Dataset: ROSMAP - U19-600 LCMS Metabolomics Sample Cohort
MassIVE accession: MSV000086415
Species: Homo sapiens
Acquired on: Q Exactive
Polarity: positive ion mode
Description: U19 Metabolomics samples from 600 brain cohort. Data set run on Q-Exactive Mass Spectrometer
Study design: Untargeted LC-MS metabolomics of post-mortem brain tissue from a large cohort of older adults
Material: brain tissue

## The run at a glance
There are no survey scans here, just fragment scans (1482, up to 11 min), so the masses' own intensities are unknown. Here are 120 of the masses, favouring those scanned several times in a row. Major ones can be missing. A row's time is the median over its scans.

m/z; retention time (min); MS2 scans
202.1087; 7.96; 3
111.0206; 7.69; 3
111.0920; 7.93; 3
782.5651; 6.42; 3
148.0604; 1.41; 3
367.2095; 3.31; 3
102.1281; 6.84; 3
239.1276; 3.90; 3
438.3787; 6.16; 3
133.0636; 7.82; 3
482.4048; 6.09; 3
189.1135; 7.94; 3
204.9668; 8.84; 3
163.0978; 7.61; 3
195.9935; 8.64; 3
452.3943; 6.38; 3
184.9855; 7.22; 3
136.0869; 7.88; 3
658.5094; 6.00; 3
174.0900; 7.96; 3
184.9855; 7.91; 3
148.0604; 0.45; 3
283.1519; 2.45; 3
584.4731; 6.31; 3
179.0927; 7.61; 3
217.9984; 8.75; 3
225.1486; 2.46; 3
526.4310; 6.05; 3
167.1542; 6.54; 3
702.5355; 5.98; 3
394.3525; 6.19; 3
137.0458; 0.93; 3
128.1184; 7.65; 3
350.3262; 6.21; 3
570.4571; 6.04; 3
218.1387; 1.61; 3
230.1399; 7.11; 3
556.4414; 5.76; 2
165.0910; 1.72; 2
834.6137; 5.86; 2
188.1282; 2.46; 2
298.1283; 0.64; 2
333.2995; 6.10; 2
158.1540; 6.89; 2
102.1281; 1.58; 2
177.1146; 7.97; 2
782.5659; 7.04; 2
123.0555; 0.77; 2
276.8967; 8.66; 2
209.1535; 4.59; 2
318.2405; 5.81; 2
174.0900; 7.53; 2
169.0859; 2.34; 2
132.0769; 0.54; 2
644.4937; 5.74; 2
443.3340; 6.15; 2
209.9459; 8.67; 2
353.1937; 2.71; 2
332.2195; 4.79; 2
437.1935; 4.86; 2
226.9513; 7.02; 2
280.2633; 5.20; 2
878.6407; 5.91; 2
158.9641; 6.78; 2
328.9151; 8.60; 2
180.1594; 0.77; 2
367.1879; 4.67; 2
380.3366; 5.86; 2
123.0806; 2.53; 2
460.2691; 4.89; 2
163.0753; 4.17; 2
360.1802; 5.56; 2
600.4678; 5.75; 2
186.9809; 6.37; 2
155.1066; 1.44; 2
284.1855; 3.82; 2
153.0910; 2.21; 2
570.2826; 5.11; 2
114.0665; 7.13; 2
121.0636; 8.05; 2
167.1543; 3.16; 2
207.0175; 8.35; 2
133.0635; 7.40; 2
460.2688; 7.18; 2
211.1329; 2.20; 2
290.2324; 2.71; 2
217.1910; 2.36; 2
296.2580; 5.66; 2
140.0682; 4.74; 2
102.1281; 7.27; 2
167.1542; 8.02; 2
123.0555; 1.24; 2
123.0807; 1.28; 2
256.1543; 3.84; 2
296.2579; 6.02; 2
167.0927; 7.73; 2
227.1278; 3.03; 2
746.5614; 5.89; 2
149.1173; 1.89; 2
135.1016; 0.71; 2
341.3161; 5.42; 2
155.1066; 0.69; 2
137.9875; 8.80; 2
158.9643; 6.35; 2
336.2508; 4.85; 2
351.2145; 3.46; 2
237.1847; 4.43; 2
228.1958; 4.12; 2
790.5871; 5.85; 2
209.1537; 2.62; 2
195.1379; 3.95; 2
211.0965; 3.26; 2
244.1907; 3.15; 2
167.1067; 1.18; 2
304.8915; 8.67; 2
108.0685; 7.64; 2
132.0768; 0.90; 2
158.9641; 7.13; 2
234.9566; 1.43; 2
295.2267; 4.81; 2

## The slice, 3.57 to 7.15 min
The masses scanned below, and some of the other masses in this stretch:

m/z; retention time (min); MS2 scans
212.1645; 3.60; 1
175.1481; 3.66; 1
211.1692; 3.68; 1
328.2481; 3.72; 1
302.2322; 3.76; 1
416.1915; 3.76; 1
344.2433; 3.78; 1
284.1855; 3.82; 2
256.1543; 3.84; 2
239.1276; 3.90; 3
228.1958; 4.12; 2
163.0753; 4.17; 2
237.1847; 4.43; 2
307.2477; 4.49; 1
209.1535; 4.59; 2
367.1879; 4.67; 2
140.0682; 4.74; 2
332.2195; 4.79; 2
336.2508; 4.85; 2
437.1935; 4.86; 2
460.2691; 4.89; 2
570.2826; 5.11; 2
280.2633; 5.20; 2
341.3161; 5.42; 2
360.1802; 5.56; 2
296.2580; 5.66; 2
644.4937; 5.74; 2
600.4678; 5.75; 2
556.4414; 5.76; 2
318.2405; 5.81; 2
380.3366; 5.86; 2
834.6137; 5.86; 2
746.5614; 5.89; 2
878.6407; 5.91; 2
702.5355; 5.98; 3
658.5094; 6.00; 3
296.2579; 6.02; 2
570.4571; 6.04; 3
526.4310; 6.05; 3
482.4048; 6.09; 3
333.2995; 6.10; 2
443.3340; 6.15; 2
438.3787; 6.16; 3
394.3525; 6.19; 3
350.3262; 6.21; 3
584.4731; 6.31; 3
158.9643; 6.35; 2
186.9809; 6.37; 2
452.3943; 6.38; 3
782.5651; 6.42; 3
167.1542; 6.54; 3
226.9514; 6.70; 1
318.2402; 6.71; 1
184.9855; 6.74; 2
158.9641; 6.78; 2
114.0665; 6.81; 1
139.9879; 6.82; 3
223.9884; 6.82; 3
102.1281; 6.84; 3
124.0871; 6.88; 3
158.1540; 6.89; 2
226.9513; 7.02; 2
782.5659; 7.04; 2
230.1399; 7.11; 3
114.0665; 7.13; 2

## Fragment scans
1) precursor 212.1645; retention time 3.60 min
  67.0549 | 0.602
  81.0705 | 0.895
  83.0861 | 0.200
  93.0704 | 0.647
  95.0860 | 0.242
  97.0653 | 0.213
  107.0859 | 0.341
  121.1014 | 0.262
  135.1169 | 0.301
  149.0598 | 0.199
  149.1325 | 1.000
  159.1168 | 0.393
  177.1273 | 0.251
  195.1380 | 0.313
Ion formula C12H22NO2+; adduct and structure open.
Fragment ions:
  67.0549 C5H7+
  81.0705 C6H9+
  83.0861 C6H11+
  93.0704 C7H9+
  95.0860 C7H11+
  97.0653 C6H9O+
  107.0859 C8H11+
  121.1014 C9H13+ (loss of C3H9NO2)
  135.1169 C10H15+ (loss of C2H7NO2)
  149.1325 C11H17+ (loss of CH5NO2)
  159.1168 C12H15+ (loss of 2 H2O + NH3)
  177.1273 C12H17O+ (loss of H2O + NH3)
  195.1380 C12H19O2+ (loss of NH3)

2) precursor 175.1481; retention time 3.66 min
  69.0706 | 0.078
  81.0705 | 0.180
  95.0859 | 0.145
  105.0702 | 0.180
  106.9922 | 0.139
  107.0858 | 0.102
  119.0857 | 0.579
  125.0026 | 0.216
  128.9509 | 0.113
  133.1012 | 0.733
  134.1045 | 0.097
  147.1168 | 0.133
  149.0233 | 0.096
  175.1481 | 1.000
Ion formula C13H19+; adduct and structure open.
Fragment ions:
  69.0706 C5H9+
  81.0705 C6H9+ (loss of C7H10)
  95.0859 C7H11+ (loss of C6H8)
  105.0702 C8H9+ (loss of C5H10)
  107.0858 C8H11+ (loss of C5H8)
  119.0857 C9H11+ (loss of C4H8)
  133.1012 C10H13+ (loss of C3H6)
  147.1168 C11H15+ (loss of C2H4)
  175.1481 precursor

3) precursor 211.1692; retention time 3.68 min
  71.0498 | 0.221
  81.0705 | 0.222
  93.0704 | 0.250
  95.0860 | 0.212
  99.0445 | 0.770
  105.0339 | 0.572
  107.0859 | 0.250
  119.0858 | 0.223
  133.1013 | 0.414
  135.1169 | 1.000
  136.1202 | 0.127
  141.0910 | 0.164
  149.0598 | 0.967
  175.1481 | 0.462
C13H23O2+; most likely C13H22O2 as [M+H]+. No structure assigned.
Fragment ions:
  71.0498 C4H7O+
  81.0705 C6H9+
  93.0704 C7H9+
  95.0860 C7H11+
  99.0445 C5H7O2+
  107.0859 C8H11+
  133.1013 C10H13+
  135.1169 C10H15+ (loss of C3H8O2)
  141.0910 C8H13O2+ (loss of C5H10)
  175.1481 C13H19+ (loss of 2 H2O)

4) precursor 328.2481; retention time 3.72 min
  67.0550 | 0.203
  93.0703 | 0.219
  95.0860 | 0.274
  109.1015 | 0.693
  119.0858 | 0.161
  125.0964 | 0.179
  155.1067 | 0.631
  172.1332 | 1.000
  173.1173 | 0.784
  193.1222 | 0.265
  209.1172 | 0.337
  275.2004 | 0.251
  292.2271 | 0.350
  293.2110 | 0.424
Ion formula C18H34NO4+; adduct and structure open.
Fragment ions:
  67.0550 C5H7+
  93.0703 C7H9+
  95.0860 C7H11+
  109.1015 C8H13+
  119.0858 C9H11+
  125.0964 C8H13O+
  155.1067 C9H15O2+
  172.1332 C9H18NO2+
  173.1173 C9H17O3+
  275.2004 C18H27O2+ (loss of 2 H2O + NH3)
  292.2271 C18H30NO2+ (loss of 2 H2O)
  293.2110 C18H29O3+ (loss of H2O + NH3)

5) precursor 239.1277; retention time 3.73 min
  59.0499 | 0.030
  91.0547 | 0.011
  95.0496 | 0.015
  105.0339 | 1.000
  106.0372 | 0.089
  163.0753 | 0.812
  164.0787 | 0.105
C13H19O4+; most likely C13H18O4 as [M+H]+. No structure assigned. Class: Benzene and substituted derivatives.
Fragment ions:
  105.0339 C7H5O+
  163.0753 C10H11O2+ (loss of C3H8O2)

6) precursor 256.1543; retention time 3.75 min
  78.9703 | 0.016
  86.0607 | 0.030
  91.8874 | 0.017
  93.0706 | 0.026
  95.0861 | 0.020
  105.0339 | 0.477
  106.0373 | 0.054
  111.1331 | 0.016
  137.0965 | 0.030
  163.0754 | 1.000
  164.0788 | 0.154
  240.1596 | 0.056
Comes out with scan 5, and together they fit one molecule, C13H18O4, as [M+H]+ there and [M+NH4]+ here. So this ion is probably C13H22NO4+.
Ranked candidates for C13H18O4 [M+NH4]+:
  1-(1-hydroxypropan-2-yloxy)propan-2-yl benzoate, CC(CO)OCC(C)OC(=O)c1ccccc1, p=13%
  1-(2-hydroxypropoxy)propan-2-yl benzoate, CC(O)COCC(C)OC(=O)c1ccccc1, p=10%
  2-(2-hydroxypropoxy)propyl benzoate, CC(O)COC(C)COC(=O)c1ccccc1, p=8%
  2-(1-hydroxypropan-2-yloxy)propyl benzoate, CC(CO)OC(C)COC(=O)c1ccccc1, p=5%
  other, p=64%
Fragment ions:
  105.0339 C7H5O+
  163.0754 C10H11O2+

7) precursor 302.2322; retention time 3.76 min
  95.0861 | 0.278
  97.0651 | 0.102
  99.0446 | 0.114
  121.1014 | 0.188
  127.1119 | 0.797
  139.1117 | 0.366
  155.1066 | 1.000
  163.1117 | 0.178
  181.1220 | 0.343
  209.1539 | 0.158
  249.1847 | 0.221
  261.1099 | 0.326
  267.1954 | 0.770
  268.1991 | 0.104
C16H32NO4+; most likely C16H28O4 as [M+NH4]+. No structure assigned.
Fragment ions:
  95.0861 C7H11+
  97.0651 C6H9O+
  99.0446 C5H7O2+
  121.1014 C9H13+
  127.1119 C8H15O+
  139.1117 C9H15O+
  155.1066 C9H15O2+
  163.1117 C11H15O+
  209.1539 C13H21O2+
  249.1847 C16H25O2+ (loss of 2 H2O + NH3)
  267.1954 C16H27O3+ (loss of H2O + NH3)

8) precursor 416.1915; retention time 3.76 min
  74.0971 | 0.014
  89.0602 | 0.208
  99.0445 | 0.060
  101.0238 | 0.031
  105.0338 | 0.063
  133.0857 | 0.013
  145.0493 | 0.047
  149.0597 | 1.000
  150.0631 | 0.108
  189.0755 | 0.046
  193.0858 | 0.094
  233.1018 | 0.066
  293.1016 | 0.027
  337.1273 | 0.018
C19H30NO9+; most likely C19H26O9 as [M+NH4]+. No structure assigned. Class: Benzene and substituted derivatives.
Ranked candidates for C19H26O9 [M+NH4]+:
  O=C(CCC(=O)OCCOCCOC(=O)c1ccccc1)OCCOCCO (in silico), p=21%
  other, p=79%
Fragment ions:
  89.0602 C4H9O2+
  99.0445 C5H7O2+
  105.0338 C7H5O+
  145.0493 C6H9O4+
  149.0597 C9H9O2+
  189.0755 C8H13O5+
  193.0858 C11H13O3+
  233.1018 C10H17O6+

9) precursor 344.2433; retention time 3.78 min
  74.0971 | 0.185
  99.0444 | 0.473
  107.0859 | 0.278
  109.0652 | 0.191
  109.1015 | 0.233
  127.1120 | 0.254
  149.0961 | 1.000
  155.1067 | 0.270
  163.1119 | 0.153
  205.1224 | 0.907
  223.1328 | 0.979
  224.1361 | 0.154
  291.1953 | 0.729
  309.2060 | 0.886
C18H34NO5+; most likely C18H30O5 as [M+NH4]+. No structure assigned.
Fragment ions:
  99.0444 C5H7O2+
  107.0859 C8H11+
  109.0652 C7H9O+
  109.1015 C8H13+
  127.1120 C8H15O+
  149.0961 C10H13O+
  155.1067 C9H15O2+
  163.1119 C11H15O+
  291.1953 C18H27O3+ (loss of 2 H2O + NH3)
  309.2060 C18H29O4+ (loss of H2O + NH3)

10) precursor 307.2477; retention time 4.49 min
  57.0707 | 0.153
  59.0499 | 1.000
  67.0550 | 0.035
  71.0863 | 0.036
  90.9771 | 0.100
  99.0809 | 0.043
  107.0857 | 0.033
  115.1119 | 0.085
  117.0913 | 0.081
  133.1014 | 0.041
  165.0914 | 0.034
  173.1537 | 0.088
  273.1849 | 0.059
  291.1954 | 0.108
C16H35O5+; most likely C16H34O5 as [M+H]+. No structure assigned. Class: Organooxygen compounds.
Ranked candidates for C16H34O5 [M+H]+:
  CCCCOCC(C)OCC(C)OCC(C)OCC(C)O, p=28%
  3-[3-[3-(3-butoxypropoxy)propoxy]propoxy]propan-1-ol, CCCCOCCCOCCCOCCCOCCCO, p=5%
  2-[2-[2-(2-butoxypropoxy)propoxy]propoxy]propan-1-ol, CCCCOC(C)COC(C)COC(C)COC(C)CO, p=4%
  other, p=63%
Fragment ions:
  57.0707 C4H9+
  59.0499 C3H7O+
  99.0809 C6H11O+
  115.1119 C7H15O+
  117.0913 C6H13O2+
  133.1014 C10H13+
  173.1537 C10H21O2+

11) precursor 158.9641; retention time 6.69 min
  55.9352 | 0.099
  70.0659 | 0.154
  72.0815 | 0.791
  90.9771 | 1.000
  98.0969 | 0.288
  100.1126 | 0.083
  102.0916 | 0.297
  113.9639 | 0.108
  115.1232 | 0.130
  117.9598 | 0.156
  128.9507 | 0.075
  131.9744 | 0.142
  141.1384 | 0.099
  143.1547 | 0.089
Reads as salt cluster ion. A better scan would help confirm this.

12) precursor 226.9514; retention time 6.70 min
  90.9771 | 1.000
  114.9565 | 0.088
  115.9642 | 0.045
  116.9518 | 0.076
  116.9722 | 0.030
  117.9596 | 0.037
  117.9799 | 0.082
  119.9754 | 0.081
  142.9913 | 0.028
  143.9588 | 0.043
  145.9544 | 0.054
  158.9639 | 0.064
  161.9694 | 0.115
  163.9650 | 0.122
Reads as salt cluster ion.

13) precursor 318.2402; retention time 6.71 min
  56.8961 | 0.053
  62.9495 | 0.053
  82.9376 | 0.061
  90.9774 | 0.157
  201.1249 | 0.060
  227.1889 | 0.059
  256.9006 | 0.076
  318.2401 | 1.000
Ion formula C18H33NNaO2+; adduct and structure open. Another ion of the same compound would help confirm this.

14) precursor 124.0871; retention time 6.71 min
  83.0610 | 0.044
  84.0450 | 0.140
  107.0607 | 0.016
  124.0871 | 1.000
Ion formula C6H10N3+; adduct and structure open.

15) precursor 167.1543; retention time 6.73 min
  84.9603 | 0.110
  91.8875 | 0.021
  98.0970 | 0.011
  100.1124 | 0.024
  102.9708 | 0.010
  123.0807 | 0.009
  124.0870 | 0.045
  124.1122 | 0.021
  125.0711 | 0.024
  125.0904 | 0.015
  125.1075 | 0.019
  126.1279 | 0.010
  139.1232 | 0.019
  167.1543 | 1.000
Reads as inorganic or metal-containing ion. A better scan would help confirm this.

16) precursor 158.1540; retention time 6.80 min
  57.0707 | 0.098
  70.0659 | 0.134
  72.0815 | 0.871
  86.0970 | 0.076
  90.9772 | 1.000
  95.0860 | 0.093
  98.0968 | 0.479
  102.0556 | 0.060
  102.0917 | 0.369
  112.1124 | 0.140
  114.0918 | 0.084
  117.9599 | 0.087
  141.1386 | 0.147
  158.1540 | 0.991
C9H20NO+; most likely C9H19NO as [M+H]+. No structure assigned.
Fragment ions:
  57.0707 C4H9+
  70.0659 C4H8N+ (loss of C5H12O)
  72.0815 C4H10N+ (loss of C5H10O)
  86.0970 C5H12N+ (loss of C4H8O)
  95.0860 C7H11+
  98.0968 C6H12N+ (loss of C3H8O)
  102.0917 C5H12NO+ (loss of C4H8)
  112.1124 C7H14N+ (loss of C2H6O)
  114.0918 C6H12NO+ (loss of C3H8)
  158.1540 precursor

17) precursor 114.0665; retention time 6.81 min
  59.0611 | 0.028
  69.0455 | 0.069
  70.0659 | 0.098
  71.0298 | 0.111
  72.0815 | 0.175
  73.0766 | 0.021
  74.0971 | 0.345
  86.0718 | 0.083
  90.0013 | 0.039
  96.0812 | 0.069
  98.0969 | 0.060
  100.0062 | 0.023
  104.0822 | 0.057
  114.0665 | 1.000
Tentative composition C4H8N3O+. This spectrum alone may not be enough to confirm it.

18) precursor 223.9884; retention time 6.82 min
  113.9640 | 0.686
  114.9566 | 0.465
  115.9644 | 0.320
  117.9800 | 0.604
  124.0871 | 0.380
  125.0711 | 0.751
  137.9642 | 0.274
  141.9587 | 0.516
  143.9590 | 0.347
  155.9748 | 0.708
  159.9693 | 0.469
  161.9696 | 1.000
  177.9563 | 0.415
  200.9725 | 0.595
Reads as inorganic or metal-containing ion.

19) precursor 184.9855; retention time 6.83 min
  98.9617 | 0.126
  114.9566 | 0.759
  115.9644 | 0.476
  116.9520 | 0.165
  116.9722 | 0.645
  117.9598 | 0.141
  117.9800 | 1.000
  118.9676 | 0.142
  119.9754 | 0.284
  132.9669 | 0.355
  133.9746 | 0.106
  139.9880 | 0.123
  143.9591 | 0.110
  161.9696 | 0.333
Reads as inorganic or metal-containing ion. A better scan would help confirm this.

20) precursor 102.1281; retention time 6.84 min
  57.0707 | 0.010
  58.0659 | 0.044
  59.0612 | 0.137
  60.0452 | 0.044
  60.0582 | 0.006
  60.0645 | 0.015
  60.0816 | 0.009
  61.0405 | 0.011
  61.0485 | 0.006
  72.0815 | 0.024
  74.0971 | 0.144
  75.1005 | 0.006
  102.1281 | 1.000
[M+H]+ of C6H15N, probably Triethylamine, CCN(CC)CC. Class: Organonitrogen compounds.
Ranked candidates for C6H15N [M+H]+:
  Triethylamine, CCN(CC)CC, p=80%
  other, p=20%
Fragment ions:
  57.0707 C4H9+ (loss of C2H7N)
  58.0659 C3H8N+ (loss of C3H8)
  60.0816 C3H10N+ (loss of C3H6)
  72.0815 C4H10N+ (loss of C2H6)
  74.0971 C4H12N+ (loss of C2H4)
  102.1281 precursor

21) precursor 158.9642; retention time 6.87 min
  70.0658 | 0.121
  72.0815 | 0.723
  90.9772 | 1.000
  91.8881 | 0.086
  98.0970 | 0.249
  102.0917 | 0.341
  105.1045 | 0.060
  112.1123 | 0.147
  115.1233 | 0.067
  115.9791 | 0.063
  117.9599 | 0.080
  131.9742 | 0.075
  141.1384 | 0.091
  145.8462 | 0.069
Reads as salt cluster ion. A better scan would help confirm this.

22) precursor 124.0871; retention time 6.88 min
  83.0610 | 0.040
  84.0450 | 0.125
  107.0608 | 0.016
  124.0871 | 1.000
Ion formula C6H10N3+; adduct and structure open.

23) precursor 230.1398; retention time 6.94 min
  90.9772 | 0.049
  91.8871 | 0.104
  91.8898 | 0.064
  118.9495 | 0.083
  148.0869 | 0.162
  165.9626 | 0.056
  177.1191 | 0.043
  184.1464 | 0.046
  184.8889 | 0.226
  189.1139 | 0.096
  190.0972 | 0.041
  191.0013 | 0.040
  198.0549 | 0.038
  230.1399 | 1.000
Ion formula C12H16N5+; adduct and structure open. A better scan would help confirm this.

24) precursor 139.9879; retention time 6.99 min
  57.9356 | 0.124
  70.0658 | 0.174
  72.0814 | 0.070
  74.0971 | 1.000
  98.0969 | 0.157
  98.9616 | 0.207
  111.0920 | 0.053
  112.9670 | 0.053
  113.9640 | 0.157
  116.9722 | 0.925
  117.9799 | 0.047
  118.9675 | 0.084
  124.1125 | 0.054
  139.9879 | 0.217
Reads as inorganic or metal-containing ion.

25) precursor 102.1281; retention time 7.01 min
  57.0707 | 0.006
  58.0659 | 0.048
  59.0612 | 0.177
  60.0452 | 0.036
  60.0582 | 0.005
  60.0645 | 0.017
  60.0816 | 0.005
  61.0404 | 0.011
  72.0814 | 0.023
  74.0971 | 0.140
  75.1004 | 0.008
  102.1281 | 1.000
Ion formula C6H16N+; adduct and structure open.

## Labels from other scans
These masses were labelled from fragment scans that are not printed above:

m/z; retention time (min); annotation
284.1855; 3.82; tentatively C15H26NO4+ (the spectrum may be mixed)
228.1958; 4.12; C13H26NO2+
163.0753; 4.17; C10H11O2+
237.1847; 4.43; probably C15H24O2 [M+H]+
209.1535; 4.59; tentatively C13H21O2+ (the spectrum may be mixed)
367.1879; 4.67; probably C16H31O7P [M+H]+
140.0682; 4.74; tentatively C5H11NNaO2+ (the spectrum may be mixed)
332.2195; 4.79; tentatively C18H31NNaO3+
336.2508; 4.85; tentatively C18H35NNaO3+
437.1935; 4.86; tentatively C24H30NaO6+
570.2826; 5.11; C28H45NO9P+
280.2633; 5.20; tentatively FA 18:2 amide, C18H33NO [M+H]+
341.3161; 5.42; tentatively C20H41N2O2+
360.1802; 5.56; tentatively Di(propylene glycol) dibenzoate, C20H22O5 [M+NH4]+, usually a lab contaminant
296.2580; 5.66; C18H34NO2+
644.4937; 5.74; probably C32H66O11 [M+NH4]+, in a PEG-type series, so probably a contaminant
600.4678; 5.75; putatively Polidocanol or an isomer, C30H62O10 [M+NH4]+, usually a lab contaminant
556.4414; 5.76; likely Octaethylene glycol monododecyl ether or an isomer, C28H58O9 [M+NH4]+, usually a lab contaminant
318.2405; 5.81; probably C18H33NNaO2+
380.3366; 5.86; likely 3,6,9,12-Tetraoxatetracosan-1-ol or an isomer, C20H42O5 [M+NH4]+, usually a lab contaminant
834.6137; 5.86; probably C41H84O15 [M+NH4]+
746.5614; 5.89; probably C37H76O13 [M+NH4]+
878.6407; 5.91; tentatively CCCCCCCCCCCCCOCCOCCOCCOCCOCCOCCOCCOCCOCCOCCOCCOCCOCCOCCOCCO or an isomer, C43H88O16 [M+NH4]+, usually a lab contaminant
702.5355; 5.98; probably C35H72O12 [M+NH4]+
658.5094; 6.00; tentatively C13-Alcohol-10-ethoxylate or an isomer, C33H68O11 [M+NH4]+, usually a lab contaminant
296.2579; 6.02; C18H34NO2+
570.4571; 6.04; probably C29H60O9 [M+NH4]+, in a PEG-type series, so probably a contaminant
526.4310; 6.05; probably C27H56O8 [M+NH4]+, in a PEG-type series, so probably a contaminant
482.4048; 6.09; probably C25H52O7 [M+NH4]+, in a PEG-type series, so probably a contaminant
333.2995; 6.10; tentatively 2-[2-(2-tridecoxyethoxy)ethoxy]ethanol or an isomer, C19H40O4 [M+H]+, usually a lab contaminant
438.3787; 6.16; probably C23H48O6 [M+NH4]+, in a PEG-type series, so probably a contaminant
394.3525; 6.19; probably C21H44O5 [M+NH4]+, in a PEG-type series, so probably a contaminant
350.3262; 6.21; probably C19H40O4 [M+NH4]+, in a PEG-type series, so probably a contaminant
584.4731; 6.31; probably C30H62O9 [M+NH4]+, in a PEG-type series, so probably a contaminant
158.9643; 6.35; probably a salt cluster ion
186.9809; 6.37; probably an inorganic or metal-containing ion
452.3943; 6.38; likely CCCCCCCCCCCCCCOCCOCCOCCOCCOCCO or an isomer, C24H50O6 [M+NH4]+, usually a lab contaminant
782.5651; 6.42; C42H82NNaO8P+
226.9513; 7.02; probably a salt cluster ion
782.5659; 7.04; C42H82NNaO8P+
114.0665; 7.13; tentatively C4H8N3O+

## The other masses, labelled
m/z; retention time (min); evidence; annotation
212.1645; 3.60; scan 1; C12H22NO2+
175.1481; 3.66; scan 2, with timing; probably [M+H-2H2O]+ of the molecule that gives 211.1692 (C13H22O2)
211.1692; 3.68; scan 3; probably C13H22O2 [M+H]+
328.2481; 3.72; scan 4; C18H34NO4+
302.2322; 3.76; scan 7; probably C16H28O4 [M+NH4]+
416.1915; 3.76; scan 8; probably C19H26O9 [M+NH4]+
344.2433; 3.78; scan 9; probably C18H30O5 [M+NH4]+
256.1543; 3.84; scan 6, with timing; probably [M+NH4]+ of the molecule that gives 239.1276 (C13H18O4)
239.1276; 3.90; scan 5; probably C13H18O4 [M+H]+
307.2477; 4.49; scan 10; probably C16H34O5 [M+H]+
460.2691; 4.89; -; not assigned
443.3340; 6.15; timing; probably [M+Na]+ of the molecule that gives 438.3787 (C23H48O6), in a PEG-type series, so probably a contaminant
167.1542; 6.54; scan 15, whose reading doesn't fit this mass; not assigned
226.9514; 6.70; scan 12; probably a salt cluster ion
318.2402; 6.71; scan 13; probably C18H33NNaO2+
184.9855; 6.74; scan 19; probably an inorganic or metal-containing ion
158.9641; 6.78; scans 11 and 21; probably a salt cluster ion
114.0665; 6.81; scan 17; tentatively C4H8N3O+
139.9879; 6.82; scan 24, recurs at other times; probably an inorganic or metal-containing ion (perhaps background, or a peak's tail)
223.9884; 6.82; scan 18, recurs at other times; probably an inorganic or metal-containing ion (perhaps background, or a peak's tail)
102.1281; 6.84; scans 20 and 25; likely Triethylamine, C6H15N [M+H]+, usually a lab contaminant
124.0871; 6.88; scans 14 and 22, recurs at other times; probably C6H10N3+ (perhaps background, or a peak's tail)
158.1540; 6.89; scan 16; probably C9H19NO [M+H]+
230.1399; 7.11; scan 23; probably C12H16N5+

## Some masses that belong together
- At 3.68 min, 2 masses probably come from one molecule, C13H22O2: 211.1692 [M+H]+ and 175.1481 [M+H-2H2O]+.
- At 3.90 min, 2 masses probably come from one molecule, C13H18O4: 239.1276 [M+H]+ and 256.1543 [M+NH4]+.
- At 6.16 min, 2 masses probably come from one molecule, C23H48O6, in a PEG-type series, so probably a contaminant: 438.3787 [M+NH4]+ and 443.3340 [M+Na]+.